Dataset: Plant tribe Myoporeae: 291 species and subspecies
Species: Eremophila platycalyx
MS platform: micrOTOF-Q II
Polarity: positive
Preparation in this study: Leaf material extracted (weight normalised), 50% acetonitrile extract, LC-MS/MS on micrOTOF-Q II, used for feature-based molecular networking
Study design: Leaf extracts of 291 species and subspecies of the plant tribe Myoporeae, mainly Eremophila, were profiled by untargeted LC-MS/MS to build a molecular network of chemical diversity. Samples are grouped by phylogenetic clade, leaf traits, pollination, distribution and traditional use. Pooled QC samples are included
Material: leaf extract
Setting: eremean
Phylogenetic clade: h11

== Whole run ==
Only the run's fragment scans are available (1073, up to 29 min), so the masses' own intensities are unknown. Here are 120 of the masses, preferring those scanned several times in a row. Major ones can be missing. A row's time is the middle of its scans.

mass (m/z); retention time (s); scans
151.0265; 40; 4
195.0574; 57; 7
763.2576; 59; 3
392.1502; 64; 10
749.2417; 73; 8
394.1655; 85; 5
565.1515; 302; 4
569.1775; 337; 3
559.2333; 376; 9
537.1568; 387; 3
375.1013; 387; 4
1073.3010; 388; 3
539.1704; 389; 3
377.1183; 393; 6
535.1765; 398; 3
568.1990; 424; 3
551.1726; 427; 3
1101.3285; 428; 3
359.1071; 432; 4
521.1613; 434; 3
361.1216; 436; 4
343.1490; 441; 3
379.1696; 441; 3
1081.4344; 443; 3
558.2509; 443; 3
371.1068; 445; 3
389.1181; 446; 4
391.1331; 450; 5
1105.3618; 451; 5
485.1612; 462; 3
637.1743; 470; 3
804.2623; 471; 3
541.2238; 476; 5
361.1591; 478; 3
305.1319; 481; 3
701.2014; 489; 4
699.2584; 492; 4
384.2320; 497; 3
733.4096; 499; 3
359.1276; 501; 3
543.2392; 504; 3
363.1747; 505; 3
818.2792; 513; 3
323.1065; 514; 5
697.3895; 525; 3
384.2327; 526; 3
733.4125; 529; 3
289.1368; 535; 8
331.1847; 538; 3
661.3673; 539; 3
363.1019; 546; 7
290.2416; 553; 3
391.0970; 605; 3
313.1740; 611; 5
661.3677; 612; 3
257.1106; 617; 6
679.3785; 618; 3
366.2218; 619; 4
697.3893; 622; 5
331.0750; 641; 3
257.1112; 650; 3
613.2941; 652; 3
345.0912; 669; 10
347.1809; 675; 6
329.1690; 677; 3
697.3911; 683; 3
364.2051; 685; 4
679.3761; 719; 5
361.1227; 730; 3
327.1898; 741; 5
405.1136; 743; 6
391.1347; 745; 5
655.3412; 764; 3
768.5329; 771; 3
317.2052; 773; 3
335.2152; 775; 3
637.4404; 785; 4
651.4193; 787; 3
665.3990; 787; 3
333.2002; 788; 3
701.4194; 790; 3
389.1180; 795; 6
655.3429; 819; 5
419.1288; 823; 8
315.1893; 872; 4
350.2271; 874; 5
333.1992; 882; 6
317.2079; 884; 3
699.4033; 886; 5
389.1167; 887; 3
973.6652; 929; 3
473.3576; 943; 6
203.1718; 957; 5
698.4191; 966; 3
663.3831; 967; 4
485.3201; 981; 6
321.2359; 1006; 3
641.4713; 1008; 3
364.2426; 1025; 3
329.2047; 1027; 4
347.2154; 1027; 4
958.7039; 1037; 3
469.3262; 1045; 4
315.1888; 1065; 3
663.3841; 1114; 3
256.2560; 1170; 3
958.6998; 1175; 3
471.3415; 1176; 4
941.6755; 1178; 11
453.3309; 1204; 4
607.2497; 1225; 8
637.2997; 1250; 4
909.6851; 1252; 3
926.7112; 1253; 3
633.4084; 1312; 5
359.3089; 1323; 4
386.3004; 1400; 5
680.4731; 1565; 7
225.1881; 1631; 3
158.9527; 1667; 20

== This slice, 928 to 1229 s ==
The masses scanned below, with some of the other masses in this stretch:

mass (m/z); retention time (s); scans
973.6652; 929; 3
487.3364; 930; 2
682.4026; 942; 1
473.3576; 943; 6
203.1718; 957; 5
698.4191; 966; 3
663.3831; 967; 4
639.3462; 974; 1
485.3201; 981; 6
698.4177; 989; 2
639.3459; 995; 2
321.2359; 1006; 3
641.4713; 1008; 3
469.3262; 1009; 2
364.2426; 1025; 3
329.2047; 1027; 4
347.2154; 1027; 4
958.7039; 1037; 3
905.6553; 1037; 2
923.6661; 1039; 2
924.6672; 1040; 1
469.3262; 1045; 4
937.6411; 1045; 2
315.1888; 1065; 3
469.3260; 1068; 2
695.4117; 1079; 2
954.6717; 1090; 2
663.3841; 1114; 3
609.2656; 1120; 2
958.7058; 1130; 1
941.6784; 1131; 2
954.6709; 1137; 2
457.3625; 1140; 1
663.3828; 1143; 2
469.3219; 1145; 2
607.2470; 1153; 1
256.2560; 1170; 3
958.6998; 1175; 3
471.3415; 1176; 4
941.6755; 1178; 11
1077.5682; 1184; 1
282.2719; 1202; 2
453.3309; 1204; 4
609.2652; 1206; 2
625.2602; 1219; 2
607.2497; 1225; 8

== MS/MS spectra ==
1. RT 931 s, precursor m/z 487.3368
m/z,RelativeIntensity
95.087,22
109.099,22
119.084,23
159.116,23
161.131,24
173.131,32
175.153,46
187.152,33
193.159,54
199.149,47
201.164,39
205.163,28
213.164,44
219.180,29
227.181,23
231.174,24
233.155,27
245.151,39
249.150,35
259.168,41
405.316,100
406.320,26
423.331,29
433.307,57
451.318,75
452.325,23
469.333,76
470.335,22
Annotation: Fragment formulas: 469.333 C30H45O4+, 451.318 C30H43O3+, 405.316 C29H41O+. Ion formula probably C30H47O5+.

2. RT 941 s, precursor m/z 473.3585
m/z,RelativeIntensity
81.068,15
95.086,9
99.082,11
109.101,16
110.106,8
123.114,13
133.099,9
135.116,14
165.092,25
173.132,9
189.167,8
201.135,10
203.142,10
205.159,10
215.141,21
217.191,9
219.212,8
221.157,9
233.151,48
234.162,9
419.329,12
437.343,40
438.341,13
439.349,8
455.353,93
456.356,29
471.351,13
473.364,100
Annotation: Assigned product ions: 455.353 C30H47O3+, 437.343 C30H45O2+, 233.151 C15H21O2+. Ion formula probably C30H49O4+.

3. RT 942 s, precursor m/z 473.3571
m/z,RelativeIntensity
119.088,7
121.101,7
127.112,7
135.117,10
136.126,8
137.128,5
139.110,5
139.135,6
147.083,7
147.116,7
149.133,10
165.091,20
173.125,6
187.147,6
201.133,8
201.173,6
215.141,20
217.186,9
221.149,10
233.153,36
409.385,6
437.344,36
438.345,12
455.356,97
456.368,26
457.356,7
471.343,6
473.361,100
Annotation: Ion formula probably C30H49O4+. This scan alone may not settle the call.

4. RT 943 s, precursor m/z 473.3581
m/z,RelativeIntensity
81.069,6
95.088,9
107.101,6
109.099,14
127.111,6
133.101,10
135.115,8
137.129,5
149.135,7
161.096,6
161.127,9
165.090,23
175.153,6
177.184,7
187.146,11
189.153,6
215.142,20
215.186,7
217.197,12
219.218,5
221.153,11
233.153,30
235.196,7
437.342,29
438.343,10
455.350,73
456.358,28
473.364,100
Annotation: Fragment formulas: 455.350 C30H47O3+, 233.153 C15H21O2+. Ion formula probably C30H49O4+.

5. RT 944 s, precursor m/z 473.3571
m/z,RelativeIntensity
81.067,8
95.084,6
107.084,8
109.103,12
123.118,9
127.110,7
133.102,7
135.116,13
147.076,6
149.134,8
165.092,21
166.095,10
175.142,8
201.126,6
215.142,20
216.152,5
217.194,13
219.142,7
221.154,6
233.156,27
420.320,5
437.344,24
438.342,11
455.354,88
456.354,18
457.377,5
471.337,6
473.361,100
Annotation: Ion formula probably C30H49O4+. This scan alone may not settle the call.

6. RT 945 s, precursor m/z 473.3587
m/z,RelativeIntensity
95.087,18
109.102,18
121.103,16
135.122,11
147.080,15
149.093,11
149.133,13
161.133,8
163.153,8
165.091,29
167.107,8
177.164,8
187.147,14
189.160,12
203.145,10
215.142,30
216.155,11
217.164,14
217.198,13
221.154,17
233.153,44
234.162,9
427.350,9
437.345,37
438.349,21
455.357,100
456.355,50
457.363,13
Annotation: Peaks explained: 455.357 C30H47O3+, 437.345 C30H45O2+, 233.153 C15H21O2+. Ion formula probably C30H49O4+.

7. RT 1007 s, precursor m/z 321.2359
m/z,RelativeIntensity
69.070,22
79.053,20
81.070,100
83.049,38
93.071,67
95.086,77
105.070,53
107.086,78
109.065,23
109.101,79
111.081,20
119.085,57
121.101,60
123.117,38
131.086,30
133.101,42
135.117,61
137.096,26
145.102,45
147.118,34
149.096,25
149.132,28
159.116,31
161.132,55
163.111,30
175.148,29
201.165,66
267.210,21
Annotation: Ion formula probably C18H34NaO3+. This spectrum alone may not be enough to confirm it.

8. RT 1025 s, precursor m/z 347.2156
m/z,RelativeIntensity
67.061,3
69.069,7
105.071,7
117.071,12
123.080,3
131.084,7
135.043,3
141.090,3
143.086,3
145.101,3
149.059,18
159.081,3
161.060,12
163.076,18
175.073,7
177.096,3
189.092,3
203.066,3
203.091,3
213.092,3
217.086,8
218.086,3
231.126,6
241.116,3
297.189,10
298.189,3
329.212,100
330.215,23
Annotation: Fragments: 329.212 C21H29O3+, 149.059 C9H9O2+. Ion formula probably C21H31O4+.

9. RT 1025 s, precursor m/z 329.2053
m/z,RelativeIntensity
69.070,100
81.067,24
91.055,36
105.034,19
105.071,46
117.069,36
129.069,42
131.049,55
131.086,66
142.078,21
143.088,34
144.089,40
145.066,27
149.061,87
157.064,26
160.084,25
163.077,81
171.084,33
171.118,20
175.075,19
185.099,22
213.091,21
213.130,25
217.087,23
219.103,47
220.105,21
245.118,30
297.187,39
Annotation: Fragment formulas: 163.077 C10H11O2+, 149.061 C9H9O2+, 131.086 C10H11+, 69.070 C5H9+. Ion formula probably C21H29O3+.

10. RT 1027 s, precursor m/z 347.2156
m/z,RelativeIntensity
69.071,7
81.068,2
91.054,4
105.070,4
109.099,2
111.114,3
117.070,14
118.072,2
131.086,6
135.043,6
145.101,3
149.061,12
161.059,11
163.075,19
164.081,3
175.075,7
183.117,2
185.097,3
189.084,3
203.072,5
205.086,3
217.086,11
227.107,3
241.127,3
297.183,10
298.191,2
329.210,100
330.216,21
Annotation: Fragment formulas: 329.210 C21H29O3+, 163.075 C10H11O2+. Ion formula probably C21H31O4+.

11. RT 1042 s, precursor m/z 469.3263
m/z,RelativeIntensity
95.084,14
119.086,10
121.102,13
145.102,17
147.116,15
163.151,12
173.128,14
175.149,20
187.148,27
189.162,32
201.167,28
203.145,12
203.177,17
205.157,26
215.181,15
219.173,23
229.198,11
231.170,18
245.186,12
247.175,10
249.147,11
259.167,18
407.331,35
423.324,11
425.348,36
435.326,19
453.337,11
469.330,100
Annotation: Ion formula probably C30H45O4+. This scan alone may not settle the call.

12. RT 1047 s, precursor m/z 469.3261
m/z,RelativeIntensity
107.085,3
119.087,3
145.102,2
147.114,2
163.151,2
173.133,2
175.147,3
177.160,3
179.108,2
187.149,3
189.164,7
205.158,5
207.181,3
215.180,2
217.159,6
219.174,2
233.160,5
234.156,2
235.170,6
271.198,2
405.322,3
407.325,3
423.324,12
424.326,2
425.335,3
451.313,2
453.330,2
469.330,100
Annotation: Fragment formulas: 423.324 C29H43O2+, 235.170 C15H23O2+, 217.159 C15H21O+, 205.158 C14H21O+, 189.164 C14H21+, 175.147 C13H19+. Ion formula probably C30H45O4+.

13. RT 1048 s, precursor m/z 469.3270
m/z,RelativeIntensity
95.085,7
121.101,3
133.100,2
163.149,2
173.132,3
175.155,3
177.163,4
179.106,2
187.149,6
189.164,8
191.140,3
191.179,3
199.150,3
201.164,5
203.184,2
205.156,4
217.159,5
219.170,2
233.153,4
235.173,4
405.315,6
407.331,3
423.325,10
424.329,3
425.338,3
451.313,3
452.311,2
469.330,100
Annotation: Assigned product ions: 423.325 C29H43O2+, 189.164 C14H21+, 95.085 C7H11+. Ion formula probably C30H45O4+.

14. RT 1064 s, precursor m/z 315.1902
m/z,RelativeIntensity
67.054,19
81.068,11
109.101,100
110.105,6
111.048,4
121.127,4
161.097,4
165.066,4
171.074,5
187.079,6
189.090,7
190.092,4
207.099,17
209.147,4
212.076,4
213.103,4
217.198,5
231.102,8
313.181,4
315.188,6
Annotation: Assigned product ions: 109.101 C8H13+, 67.054 C5H7+. Ion formula probably C20H27O3+.

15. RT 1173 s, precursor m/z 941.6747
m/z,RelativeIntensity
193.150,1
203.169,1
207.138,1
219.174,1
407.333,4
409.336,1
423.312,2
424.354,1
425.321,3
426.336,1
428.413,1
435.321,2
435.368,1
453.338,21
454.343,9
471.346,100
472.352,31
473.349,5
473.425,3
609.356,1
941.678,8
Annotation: Ion formula C60H93O8+; adduct and structure open. This scan alone may not settle the call.

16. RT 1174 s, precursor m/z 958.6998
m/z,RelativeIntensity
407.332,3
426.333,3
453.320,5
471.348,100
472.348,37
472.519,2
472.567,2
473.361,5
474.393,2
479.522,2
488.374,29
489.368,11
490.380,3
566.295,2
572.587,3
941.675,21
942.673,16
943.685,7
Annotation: Ion formula probably C60H96NO8+. Another ion of the same compound would help confirm this.

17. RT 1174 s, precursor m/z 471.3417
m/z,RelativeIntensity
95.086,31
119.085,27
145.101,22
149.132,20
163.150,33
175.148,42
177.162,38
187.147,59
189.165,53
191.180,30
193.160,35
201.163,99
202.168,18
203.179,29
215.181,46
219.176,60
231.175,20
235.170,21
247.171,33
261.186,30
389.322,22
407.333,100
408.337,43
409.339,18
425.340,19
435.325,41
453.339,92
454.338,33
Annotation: C30H47O4+; most likely C30H46O4 as [M+H]+. No structure assigned. This scan alone may not settle the call.
Structure candidates, most likely first:
CC1(C)CCC2(C(=O)O)CCC3(C)C(=CCC4C5(C)CCC(=O)C(C)(CO)C5CCC43C)C2C1 as [M+H]+: 7%
C=C(C)C1CCC2(C(=O)O)CCC3(C)C(CCC4C5(C)CCC(=O)C(C)(C)C5C(O)CC43C)C12 as [M+H]+: 6%
Asiatic Acid, CC1CCC2(C(=O)O)CCC3(C)C(=CCC4C5(C)CC(O)C(O)C(C)(CO)C5CCC43C)C2C1C as [M+H-H2O]+: 3%
something else: 84%

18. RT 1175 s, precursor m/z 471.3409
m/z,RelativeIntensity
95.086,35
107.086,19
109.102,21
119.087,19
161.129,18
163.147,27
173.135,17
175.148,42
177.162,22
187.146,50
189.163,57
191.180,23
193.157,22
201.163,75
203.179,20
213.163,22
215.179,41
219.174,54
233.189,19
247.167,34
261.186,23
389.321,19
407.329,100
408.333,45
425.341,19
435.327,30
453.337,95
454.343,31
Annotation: Fragment formulas: 453.337 C30H45O3+, 407.329 C29H43O+, 201.163 C15H21+, 189.163 C14H21+. C30H47O4+; most likely C30H46O4 as [M+H]+. No structure assigned.
Structure candidates, most likely first:
CC1(C)CCC2(C(=O)O)CCC3(C)C(=CCC4C5(C)CCC(=O)C(C)(CO)C5CCC43C)C2C1 as [M+H]+: 8%
C=C(C)C1CCC2(C(=O)O)CCC3(C)C(CCC4C5(C)CCC(=O)C(C)(C)C5C(O)CC43C)C12 as [M+H]+: 7%
Asiatic Acid, CC1CCC2(C(=O)O)CCC3(C)C(=CCC4C5(C)CC(O)C(O)C(C)(CO)C5CCC43C)C2C1C as [M+H-H2O]+: 3%
something else: 82%

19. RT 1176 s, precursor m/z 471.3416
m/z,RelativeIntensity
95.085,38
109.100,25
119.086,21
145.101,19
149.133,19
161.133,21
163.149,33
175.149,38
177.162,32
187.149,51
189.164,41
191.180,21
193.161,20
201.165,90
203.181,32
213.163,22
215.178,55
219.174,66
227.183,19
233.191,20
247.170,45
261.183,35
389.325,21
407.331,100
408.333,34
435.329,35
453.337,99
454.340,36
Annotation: Peaks explained: 453.337 C30H45O3+, 407.331 C29H43O+, 219.174 C15H23O+, 215.178 C16H23+, 201.165 C15H21+, 187.149 C14H19+. C30H47O4+; most likely C30H46O4 as [M+H]+. No structure assigned.
Structure candidates, most likely first:
CC1(C)CCC2(C(=O)O)CCC3(C)C(=CCC4C5(C)CCC(=O)C(C)(CO)C5CCC43C)C2C1 as [M+H]+: 8%
C=C(C)C1CCC2(C(=O)O)CCC3(C)C(CCC4C5(C)CCC(=O)C(C)(C)C5C(O)CC43C)C12 as [M+H]+: 7%
Asiatic Acid, CC1CCC2(C(=O)O)CCC3(C)C(=CCC4C5(C)CC(O)C(O)C(C)(CO)C5CCC43C)C2C1C as [M+H-H2O]+: 3%
something else: 82%

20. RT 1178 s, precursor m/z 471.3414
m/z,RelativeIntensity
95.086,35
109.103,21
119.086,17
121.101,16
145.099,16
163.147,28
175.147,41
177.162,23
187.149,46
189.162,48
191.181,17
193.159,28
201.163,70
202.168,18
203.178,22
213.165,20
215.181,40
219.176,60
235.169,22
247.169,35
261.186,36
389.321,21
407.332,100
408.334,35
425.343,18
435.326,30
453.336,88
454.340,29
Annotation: Assigned product ions: 453.336 C30H45O3+, 407.332 C29H43O+, 201.163 C15H21+. C30H47O4+; most likely C30H46O4 as [M+H]+. No structure assigned.
Structure candidates, most likely first:
CC1(C)CCC2(C(=O)O)CCC3(C)C(=CCC4C5(C)CCC(=O)C(C)(CO)C5CCC43C)C2C1 as [M+H]+: 8%
C=C(C)C1CCC2(C(=O)O)CCC3(C)C(CCC4C5(C)CCC(=O)C(C)(C)C5C(O)CC43C)C12 as [M+H]+: 7%
Asiatic Acid, CC1CCC2(C(=O)O)CCC3(C)C(=CCC4C5(C)CC(O)C(O)C(C)(CO)C5CCC43C)C2C1C as [M+H-H2O]+: 3%
something else: 82%

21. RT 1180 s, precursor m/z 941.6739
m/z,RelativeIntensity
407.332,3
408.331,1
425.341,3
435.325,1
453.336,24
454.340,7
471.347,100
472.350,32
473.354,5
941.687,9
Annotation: Appears at about the same time as scan 17, and together they fit one molecule, C30H46O4, as [M+H]+ there and [2M+H]+ here. The ion is then C60H93O8+.

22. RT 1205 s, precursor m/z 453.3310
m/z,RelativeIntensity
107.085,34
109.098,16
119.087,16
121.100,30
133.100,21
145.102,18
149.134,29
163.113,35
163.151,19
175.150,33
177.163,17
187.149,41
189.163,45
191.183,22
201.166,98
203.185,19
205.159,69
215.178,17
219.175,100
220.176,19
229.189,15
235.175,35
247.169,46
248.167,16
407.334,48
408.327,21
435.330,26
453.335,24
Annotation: Ion formula C30H45O3+; adduct and structure open. This scan alone may not settle the call.

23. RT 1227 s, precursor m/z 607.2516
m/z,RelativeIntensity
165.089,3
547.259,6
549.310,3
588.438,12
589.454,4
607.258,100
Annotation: Ion formula probably C32H40NaO10+.

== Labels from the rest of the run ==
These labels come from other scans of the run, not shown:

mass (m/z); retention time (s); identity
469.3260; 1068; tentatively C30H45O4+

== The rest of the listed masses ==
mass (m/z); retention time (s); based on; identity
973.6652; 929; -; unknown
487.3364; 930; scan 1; tentatively C30H47O5+
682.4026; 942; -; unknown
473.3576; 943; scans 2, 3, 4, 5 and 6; tentatively C30H49O4+
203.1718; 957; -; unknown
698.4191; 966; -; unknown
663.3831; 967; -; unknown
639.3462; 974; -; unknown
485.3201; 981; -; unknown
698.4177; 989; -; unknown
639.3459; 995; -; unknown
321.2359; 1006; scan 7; tentatively C18H34NaO3+
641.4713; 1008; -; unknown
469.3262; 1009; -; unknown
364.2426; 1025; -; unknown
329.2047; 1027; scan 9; tentatively C21H29O3+
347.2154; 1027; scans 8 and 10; tentatively C21H31O4+
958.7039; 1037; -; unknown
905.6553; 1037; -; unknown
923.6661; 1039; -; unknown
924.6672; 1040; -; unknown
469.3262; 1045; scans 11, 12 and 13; tentatively C30H45O4+
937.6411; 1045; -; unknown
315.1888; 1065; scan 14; tentatively C20H27O3+
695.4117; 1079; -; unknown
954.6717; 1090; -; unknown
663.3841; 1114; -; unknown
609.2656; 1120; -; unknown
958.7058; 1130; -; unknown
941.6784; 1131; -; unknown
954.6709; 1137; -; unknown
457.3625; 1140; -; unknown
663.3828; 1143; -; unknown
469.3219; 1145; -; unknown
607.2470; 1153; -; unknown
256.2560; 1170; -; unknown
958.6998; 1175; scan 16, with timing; probably [2M+NH4]+ of the molecule that gives 471.3415 (C30H46O4)
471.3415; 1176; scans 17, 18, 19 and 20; probably C30H46O4 [M+H]+
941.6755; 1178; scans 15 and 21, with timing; probably [2M+H]+ of the molecule that gives 471.3415 (C30H46O4)
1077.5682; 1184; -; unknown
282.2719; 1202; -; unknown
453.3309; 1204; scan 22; probably C30H45O3+
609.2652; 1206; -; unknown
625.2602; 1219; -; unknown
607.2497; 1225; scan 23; tentatively C32H40NaO10+

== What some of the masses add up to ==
- At 1176 s, 3 masses probably come from one molecule, C30H46O4: 471.3415 [M+H]+, 941.6755 [2M+H]+ and 958.6998 [2M+NH4]+.